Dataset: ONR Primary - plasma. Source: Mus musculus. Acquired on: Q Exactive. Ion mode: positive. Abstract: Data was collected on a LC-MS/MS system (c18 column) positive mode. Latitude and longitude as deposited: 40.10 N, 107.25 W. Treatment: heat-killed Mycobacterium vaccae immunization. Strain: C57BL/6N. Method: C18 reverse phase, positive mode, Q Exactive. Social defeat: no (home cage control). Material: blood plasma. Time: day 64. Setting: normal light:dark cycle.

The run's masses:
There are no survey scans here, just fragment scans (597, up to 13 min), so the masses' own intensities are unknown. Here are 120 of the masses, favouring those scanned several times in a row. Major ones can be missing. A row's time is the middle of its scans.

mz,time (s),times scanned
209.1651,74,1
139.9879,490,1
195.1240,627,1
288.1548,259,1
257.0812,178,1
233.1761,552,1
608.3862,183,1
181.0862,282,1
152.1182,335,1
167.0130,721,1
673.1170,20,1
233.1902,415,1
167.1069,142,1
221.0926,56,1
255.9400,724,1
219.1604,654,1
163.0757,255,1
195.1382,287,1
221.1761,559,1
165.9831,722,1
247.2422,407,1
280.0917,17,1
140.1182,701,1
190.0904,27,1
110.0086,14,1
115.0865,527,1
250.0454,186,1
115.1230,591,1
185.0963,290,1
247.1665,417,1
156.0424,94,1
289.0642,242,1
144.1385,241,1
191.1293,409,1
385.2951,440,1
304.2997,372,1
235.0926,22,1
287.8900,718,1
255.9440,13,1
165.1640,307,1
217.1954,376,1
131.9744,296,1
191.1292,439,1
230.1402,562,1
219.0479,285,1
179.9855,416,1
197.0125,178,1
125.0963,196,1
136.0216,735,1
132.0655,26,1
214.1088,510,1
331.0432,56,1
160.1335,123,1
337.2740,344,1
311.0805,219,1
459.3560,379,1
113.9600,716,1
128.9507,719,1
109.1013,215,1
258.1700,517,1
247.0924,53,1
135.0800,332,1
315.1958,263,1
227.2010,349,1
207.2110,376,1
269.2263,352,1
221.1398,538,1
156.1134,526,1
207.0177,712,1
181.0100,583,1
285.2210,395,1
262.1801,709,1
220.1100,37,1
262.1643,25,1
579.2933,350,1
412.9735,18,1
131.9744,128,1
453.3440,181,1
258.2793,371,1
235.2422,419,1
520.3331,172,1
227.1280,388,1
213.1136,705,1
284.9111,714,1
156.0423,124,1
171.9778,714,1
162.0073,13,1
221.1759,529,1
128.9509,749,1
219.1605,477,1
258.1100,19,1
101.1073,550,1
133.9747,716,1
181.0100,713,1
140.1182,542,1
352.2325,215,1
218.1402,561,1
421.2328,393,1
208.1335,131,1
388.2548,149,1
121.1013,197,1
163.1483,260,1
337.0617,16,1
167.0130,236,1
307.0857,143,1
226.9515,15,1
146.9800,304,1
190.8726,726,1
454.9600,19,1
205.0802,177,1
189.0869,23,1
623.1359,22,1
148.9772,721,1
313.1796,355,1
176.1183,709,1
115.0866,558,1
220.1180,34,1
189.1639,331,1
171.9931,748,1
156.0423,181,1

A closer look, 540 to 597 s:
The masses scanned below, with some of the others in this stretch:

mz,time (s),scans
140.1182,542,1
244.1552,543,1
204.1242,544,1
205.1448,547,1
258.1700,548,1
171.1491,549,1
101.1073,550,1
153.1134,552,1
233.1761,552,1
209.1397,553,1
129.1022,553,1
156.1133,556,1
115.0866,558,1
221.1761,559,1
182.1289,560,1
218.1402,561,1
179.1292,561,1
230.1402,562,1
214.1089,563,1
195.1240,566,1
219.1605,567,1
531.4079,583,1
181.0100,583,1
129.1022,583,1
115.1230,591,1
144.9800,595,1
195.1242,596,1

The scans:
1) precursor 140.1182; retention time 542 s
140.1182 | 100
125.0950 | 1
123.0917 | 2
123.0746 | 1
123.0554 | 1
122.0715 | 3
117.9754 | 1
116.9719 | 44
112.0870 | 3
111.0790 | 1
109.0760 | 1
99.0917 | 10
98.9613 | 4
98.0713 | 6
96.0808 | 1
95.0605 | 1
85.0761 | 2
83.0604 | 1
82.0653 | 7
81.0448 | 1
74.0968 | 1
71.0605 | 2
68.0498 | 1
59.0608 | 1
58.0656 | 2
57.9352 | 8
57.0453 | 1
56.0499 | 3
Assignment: Tentative composition C7H14N3+.

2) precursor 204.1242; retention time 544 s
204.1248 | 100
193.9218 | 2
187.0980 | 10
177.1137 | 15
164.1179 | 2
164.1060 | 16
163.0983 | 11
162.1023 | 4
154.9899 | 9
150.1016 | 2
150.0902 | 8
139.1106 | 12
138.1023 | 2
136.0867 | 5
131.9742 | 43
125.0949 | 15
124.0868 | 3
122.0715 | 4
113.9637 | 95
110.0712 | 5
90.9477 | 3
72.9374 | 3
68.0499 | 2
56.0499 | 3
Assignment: Tentative composition C10H14N5+. The call may need more than this one scan.

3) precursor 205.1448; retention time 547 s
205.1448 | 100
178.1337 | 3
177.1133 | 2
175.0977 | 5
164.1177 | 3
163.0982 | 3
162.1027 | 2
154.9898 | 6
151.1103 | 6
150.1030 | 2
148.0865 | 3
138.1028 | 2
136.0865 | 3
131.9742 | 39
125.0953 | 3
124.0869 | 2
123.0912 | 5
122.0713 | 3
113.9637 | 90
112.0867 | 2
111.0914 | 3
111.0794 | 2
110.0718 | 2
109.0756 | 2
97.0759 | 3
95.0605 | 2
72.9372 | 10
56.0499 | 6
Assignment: Likely inorganic or metal-containing ion.

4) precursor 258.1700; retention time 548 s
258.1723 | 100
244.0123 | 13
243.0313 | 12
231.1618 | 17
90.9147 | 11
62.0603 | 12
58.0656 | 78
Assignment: Tentative formulas, best first: C13H24NO4+, score 0.29. By mass alone: 62.0603 C2H8NO+, 58.0656 C3H8N+.

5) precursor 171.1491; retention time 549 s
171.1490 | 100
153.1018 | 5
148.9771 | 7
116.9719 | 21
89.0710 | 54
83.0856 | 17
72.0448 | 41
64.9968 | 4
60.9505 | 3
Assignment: Tentatively 3-Cyclohexyl-1,1-dimethylurea, CN(C)C(=O)NC1CCCCC1 (C9H18N2O, [M+H]+).
Fragment ions:
  72.0448 = C3H6NO+ (loss of C6H13N)
  83.0856 = C6H11+ (loss of C3H8N2O)
  89.0710 = C3H9N2O+ (loss of C6H10)
  171.1490 = precursor
Candidates for C9H18N2O [M+H]+, with the chance of each:
  3-Cyclohexyl-1,1-dimethylurea, CN(C)C(=O)NC1CCCCC1: 0.57
  something else: 0.43

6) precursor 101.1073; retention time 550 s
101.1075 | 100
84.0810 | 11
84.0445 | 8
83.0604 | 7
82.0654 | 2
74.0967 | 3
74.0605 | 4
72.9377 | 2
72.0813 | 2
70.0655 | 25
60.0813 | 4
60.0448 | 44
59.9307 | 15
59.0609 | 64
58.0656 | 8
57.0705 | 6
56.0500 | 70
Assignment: Ion C5H13N2+, likely [M+H]+ of C5H12N2; structure open.
Fragment ions:
  56.0500 = C3H6N+ (loss of C2H7N)
  57.0705 = C4H9+ (loss of CH4N2)
  58.0656 = C3H8N+ (loss of C2H5N)
  59.0609 = C2H7N2+ (loss of C3H6)
  60.0813 = C3H10N+ (loss of C2H3N)
  70.0655 = C4H8N+ (loss of CH5N)
  74.0967 = C4H12N+ (loss of HCN)
  84.0810 = C5H10N+ (loss of NH3)
  101.1075 = precursor

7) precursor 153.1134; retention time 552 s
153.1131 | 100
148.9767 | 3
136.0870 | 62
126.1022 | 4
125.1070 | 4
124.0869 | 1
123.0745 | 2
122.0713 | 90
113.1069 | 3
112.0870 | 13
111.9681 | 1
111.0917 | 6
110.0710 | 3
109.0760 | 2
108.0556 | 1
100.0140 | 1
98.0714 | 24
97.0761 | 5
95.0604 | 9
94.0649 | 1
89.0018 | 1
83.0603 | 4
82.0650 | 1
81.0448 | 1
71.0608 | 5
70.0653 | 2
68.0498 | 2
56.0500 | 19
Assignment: Ion C7H13N4+, likely [M+H]+ of C7H12N4; structure open.
Fragment ions:
  56.0500 = C3H6N+ (loss of C4H7N3)
  71.0608 = C3H7N2+ (loss of C4H6N2)
  83.0603 = C4H7N2+ (loss of C3H6N2)
  95.0604 = C5H7N2+ (loss of C2H6N2)
  97.0761 = C5H9N2+ (loss of C2H4N2)
  98.0714 = C4H8N3+ (loss of C3H5N)
  111.0917 = C6H11N2+ (loss of CH2N2)
  112.0870 = C5H10N3+ (loss of C2H3N)
  122.0713 = C6H8N3+ (loss of CH5N)
  126.1022 = C6H12N3+ (loss of HCN)
  136.0870 = C7H10N3+ (loss of NH3)
  153.1131 = precursor

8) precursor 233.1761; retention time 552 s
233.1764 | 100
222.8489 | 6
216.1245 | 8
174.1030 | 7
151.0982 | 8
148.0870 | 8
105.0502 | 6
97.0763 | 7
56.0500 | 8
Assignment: Tentative composition C13H21N4+.
Fragment ions:
  56.0500 = C3H6N+
  97.0763 = C5H9N2+
  148.0870 = C8H10N3+ (loss of C5H11N)
  151.0982 = C7H11N4+ (loss of C6H10)
  174.1030 = C10H12N3+ (loss of C3H9N)
  233.1764 = precursor

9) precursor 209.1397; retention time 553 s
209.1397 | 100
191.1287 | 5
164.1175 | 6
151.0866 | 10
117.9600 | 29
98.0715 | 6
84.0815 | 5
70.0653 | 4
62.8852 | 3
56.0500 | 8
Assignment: Composition C10H17N4O+; not identified further. Another ion of the same compound would help confirm this.
Fragment ions:
  56.0500 = C3H6N+
  70.0653 = C4H8N+
  84.0815 = C5H10N+
  98.0715 = C4H8N3+
  151.0866 = C8H11N2O+ (loss of C2H6N2)
  164.1175 = C9H14N3+ (loss of CH3NO)
  191.1287 = C10H15N4+ (loss of H2O)
  209.1397 = precursor

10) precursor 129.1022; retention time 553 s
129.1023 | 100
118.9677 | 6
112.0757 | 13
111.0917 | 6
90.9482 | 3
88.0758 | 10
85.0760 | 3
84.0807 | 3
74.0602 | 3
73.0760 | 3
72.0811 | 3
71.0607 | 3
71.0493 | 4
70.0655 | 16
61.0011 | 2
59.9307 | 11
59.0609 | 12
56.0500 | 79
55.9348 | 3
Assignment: Composition C6H13N2O+; not identified further.
Fragment ions:
  56.0500 = C3H6N+ (loss of C3H7NO)
  59.0609 = C2H7N2+ (loss of C4H6O)
  70.0655 = C4H8N+ (loss of C2H5NO)
  71.0493 = C4H7O+ (loss of C2H6N2)
  71.0607 = C3H7N2+ (loss of C3H6O)
  88.0758 = C4H10NO+ (loss of C2H3N)
  111.0917 = C6H11N2+ (loss of H2O)
  112.0757 = C6H10NO+ (loss of NH3)
  129.1023 = precursor

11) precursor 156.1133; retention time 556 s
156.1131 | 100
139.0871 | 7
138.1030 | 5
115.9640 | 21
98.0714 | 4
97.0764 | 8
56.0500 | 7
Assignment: Ion C7H14N3O+, likely [M+H]+ of C7H13N3O; structure open.
Fragment ions:
  56.0500 = C3H6N+
  97.0764 = C5H9N2+ (loss of C2H5NO)
  98.0714 = C4H8N3+ (loss of C3H6O)
  138.1030 = C7H12N3+ (loss of H2O)
  139.0871 = C7H11N2O+ (loss of NH3)
  156.1131 = precursor
Candidates for C7H13N3O [M+H]+, with the chance of each:
  N-[2-[(5S)-4,5-dihydro-1H-imidazol-5-yl]ethyl]acetamide, CC(=O)NCCC1CN=CN1: 0.12
  3,5,5-trimethyl-4H-pyrazole-1-carboxamide, CC1=NN(C(N)=O)C(C)(C)C1: 0.06
  CC(=O)NN=C1CCNCC1 (in silico): 0.04
  OC1CNC2=NCCCN2C1 (in silico): 0.03
  something else: 0.75

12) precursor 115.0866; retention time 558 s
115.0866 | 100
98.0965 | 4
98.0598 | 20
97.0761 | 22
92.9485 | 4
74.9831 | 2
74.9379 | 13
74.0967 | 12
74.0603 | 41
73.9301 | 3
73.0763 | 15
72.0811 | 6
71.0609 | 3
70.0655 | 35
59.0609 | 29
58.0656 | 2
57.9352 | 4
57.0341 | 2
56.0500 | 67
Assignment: Composition C5H11N2O+; not identified further.
Fragment ions:
  56.0500 = C3H6N+ (loss of C2H5NO)
  59.0609 = C2H7N2+ (loss of C3H4O)
  70.0655 = C4H8N+ (loss of CH3NO)
  71.0609 = C3H7N2+ (loss of C2H4O)
  72.0811 = C4H10N+ (loss of HNCO)
  73.0763 = C3H9N2+ (loss of C2H2O)
  74.0603 = C3H8NO+ (loss of C2H3N)
  97.0761 = C5H9N2+ (loss of H2O)
  98.0598 = C5H8NO+ (loss of NH3)
  115.0866 = precursor

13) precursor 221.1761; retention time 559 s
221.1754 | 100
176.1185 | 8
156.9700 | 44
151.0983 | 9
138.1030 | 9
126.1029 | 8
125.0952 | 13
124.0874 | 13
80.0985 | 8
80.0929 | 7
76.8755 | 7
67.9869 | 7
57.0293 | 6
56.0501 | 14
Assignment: Losses from the precursor: C2H7N to 176.1185. By mass alone: 126.1029 C6H12N3+, 56.0501 C3H6N+.

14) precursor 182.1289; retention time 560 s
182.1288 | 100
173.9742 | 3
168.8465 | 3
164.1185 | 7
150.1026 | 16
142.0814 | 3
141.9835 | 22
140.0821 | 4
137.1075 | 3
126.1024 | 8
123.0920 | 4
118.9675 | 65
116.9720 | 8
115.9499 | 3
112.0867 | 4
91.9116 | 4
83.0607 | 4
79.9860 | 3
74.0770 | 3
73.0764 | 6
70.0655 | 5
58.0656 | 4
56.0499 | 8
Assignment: Losses from the precursor: H2O to 164.1185, CH4O to 150.1026. By mass alone: 164.1185 C9H14N3+, 150.1026 C8H12N3+, 140.0821 C6H10N3O+, 137.1075 C8H13N2+, 126.1024 C6H12N3+, 123.0920 C7H11N2+, 112.0867 C5H10N3+, 83.0607 C4H7N2+, 73.0764 C3H9N2+, 70.0655 C4H8N+, 58.0656 C3H8N+, 56.0499 C3H6N+.

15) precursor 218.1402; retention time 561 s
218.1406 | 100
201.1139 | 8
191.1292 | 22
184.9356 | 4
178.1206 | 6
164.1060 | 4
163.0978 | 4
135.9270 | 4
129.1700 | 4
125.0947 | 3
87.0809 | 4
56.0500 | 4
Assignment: Tentative composition C11H16N5+.
Fragment ions:
  56.0500 = C3H6N+
  163.0978 = C8H11N4+ (loss of C3H5N)
  164.1060 = C8H12N4+•
  178.1206 = C9H14N4+•
  191.1292 = C10H15N4+ (loss of HCN)
  201.1139 = C11H13N4+ (loss of NH3)
  218.1406 = precursor

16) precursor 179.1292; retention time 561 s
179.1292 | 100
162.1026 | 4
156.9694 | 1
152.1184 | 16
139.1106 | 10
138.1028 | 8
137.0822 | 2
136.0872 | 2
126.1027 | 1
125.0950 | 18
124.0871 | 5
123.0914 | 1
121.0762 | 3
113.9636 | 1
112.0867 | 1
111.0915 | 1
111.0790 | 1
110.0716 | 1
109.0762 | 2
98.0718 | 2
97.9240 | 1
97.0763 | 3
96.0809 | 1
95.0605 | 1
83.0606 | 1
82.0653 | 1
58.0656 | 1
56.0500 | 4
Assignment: Composition C9H15N4+; not identified further.
Fragment ions:
  56.0500 = C3H6N+
  58.0656 = C3H8N+
  82.0653 = C5H8N+ (loss of C4H7N3)
  83.0606 = C4H7N2+ (loss of C5H8N2)
  96.0809 = C6H10N+ (loss of C3H5N3)
  97.0763 = C5H9N2+ (loss of C4H6N2)
  98.0718 = C4H8N3+ (loss of C5H7N)
  109.0762 = C6H9N2+ (loss of C3H6N2)
  110.0716 = C5H8N3+ (loss of C4H7N)
  111.0915 = C6H11N2+ (loss of C3H4N2)
  112.0867 = C5H10N3+ (loss of C4H5N)
  121.0762 = C7H9N2+ (loss of C2H6N2)
  123.0914 = C7H11N2+ (loss of C2H4N2)
  124.0871 = C6H10N3+ (loss of C3H5N)
  126.1027 = C6H12N3+ (loss of C3H3N)
  136.0872 = C7H10N3+ (loss of C2H5N)
  137.0822 = C6H9N4+ (loss of C3H6)
  138.1028 = C7H12N3+ (loss of C2H3N)
  152.1184 = C8H14N3+ (loss of HCN)
  162.1026 = C9H12N3+ (loss of NH3)
  179.1292 = precursor

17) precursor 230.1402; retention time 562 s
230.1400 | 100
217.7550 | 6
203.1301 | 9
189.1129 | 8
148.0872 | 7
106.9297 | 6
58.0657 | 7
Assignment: Composition C12H16N5+; not identified further. Another ion of the same compound would help confirm this.
Fragment ions:
  58.0657 = C3H8N+
  148.0872 = C8H10N3+ (loss of C4H6N2)
  189.1129 = C10H13N4+ (loss of C2H3N)
  203.1301 = C11H15N4+ (loss of HCN)
  230.1400 = precursor

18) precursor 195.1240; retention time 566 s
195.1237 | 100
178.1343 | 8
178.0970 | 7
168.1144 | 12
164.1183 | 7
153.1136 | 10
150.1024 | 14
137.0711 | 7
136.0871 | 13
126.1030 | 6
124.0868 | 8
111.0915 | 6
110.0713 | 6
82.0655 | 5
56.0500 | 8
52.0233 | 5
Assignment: Tentative composition C9H15N4O+.
Fragment ions:
  56.0500 = C3H6N+
  82.0655 = C5H8N+
  110.0713 = C5H8N3+ (loss of C4H7NO)
  111.0915 = C6H11N2+ (loss of C3H4N2O)
  124.0868 = C6H10N3+ (loss of C3H5NO)
  126.1030 = C6H12N3+ (loss of C3H3NO)
  136.0871 = C7H10N3+ (loss of C2H5NO)
  137.0711 = C7H9N2O+ (loss of C2H6N2)
  150.1024 = C8H12N3+ (loss of CH3NO)
  153.1136 = C7H13N4+ (loss of C2H2O)
  178.0970 = C9H12N3O+ (loss of NH3)
  195.1237 = precursor
Candidates for C9H14N4O [M+H]+, with the chance of each:
  Cc1cn2c(n1)N(C)C(=O)C(N)CC2: 0.04
  Cc1ncc2n1CCC(N)C(=O)N2C: 0.04
  Cc1ncn2c1N(C)C(=O)C(N)CC2: 0.04
  Cc1cnc2n1CCC(N)C(=O)N2C: 0.04
  something else: 0.84

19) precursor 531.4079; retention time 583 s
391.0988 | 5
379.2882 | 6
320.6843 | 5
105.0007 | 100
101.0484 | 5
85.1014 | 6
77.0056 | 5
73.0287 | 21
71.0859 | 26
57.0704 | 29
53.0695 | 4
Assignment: [M+H]+ of C30H58O5S; probably CCCCCCCCCCCCOC(=O)CCSCCC(=O)OCCCCCCC(O)CCCCC or a near isomer. Likely class: Carboxylic acids and derivatives.
Fragment ions:
  57.0704 = C4H9+
  71.0859 = C5H11+
  73.0287 = C3H5O2+
  77.0056 = C2H5OS+
  85.1014 = C6H13+
  105.0007 = C3H5O2S+
  379.2882 = C20H43O4S+

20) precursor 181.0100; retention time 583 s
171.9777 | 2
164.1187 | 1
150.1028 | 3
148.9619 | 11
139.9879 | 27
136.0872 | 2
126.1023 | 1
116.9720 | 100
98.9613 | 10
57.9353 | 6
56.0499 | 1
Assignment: Likely inorganic or metal-containing ion.

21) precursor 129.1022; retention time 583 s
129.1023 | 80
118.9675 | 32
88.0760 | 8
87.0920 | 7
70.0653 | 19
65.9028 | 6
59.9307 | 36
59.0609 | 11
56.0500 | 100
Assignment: Ion C6H13N2O+, likely [M+H]+ of C6H12N2O; structure open.
Fragment ions:
  56.0500 = C3H6N+ (loss of C3H7NO)
  59.0609 = C2H7N2+ (loss of C4H6O)
  70.0653 = C4H8N+ (loss of C2H5NO)
  87.0920 = C4H11N2+ (loss of C2H2O)
  88.0760 = C4H10NO+ (loss of C2H3N)
  129.1023 = precursor

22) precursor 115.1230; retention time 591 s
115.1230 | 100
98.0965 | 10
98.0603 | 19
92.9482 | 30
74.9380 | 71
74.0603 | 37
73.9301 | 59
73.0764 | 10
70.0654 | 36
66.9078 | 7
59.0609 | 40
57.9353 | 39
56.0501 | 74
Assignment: Ion C6H15N2+, likely [M+H]+ of C6H14N2; structure open.

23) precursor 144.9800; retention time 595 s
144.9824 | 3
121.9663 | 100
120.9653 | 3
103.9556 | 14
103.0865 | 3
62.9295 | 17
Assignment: Likely inorganic or metal-containing ion. A better scan would help confirm this.

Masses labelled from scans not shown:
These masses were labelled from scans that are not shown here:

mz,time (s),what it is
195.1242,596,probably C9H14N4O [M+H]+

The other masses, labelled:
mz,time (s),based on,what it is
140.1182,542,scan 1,tentatively C7H14N3+
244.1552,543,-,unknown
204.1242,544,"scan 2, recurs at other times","tentatively C10H14N5+ (perhaps background, or a peak's tail)"
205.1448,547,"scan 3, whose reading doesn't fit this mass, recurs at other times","unknown (perhaps background, or a peak's tail)"
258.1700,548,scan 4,unknown
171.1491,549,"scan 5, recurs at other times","tentatively 3-Cyclohexyl-1,1-dimethylurea, C9H18N2O [M+H]+ (perhaps background, or a peak's tail)"
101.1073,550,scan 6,probably C5H12N2 [M+H]+
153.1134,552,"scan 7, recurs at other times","probably C7H12N4 [M+H]+ (perhaps background, or a peak's tail)"
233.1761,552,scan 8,tentatively C13H21N4+
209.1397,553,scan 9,probably C10H17N4O+
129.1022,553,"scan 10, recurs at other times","C6H13N2O+ (perhaps background, or a peak's tail)"
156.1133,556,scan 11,probably C7H13N3O [M+H]+
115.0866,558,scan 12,C5H11N2O+
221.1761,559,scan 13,unknown
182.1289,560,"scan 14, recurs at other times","unknown (perhaps background, or a peak's tail)"
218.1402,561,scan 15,tentatively C11H16N5+
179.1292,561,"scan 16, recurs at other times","C9H15N4+ (perhaps background, or a peak's tail)"
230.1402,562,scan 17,probably C12H16N5+
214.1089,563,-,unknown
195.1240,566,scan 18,tentatively C9H15N4O+
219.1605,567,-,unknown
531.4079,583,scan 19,"likely CCCCCCCCCCCCOC(=O)CCSCCC(=O)OCCCCCCC(O)CCCCC or an isomer, C30H58O5S [M+H]+, usually a lab contaminant"
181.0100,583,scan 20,probably an inorganic or metal-containing ion
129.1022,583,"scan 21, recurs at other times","probably C6H12N2O [M+H]+ (perhaps background, or a peak's tail)"
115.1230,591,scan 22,probably C6H14N2 [M+H]+
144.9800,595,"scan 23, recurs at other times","probably an inorganic or metal-containing ion (perhaps background, or a peak's tail)"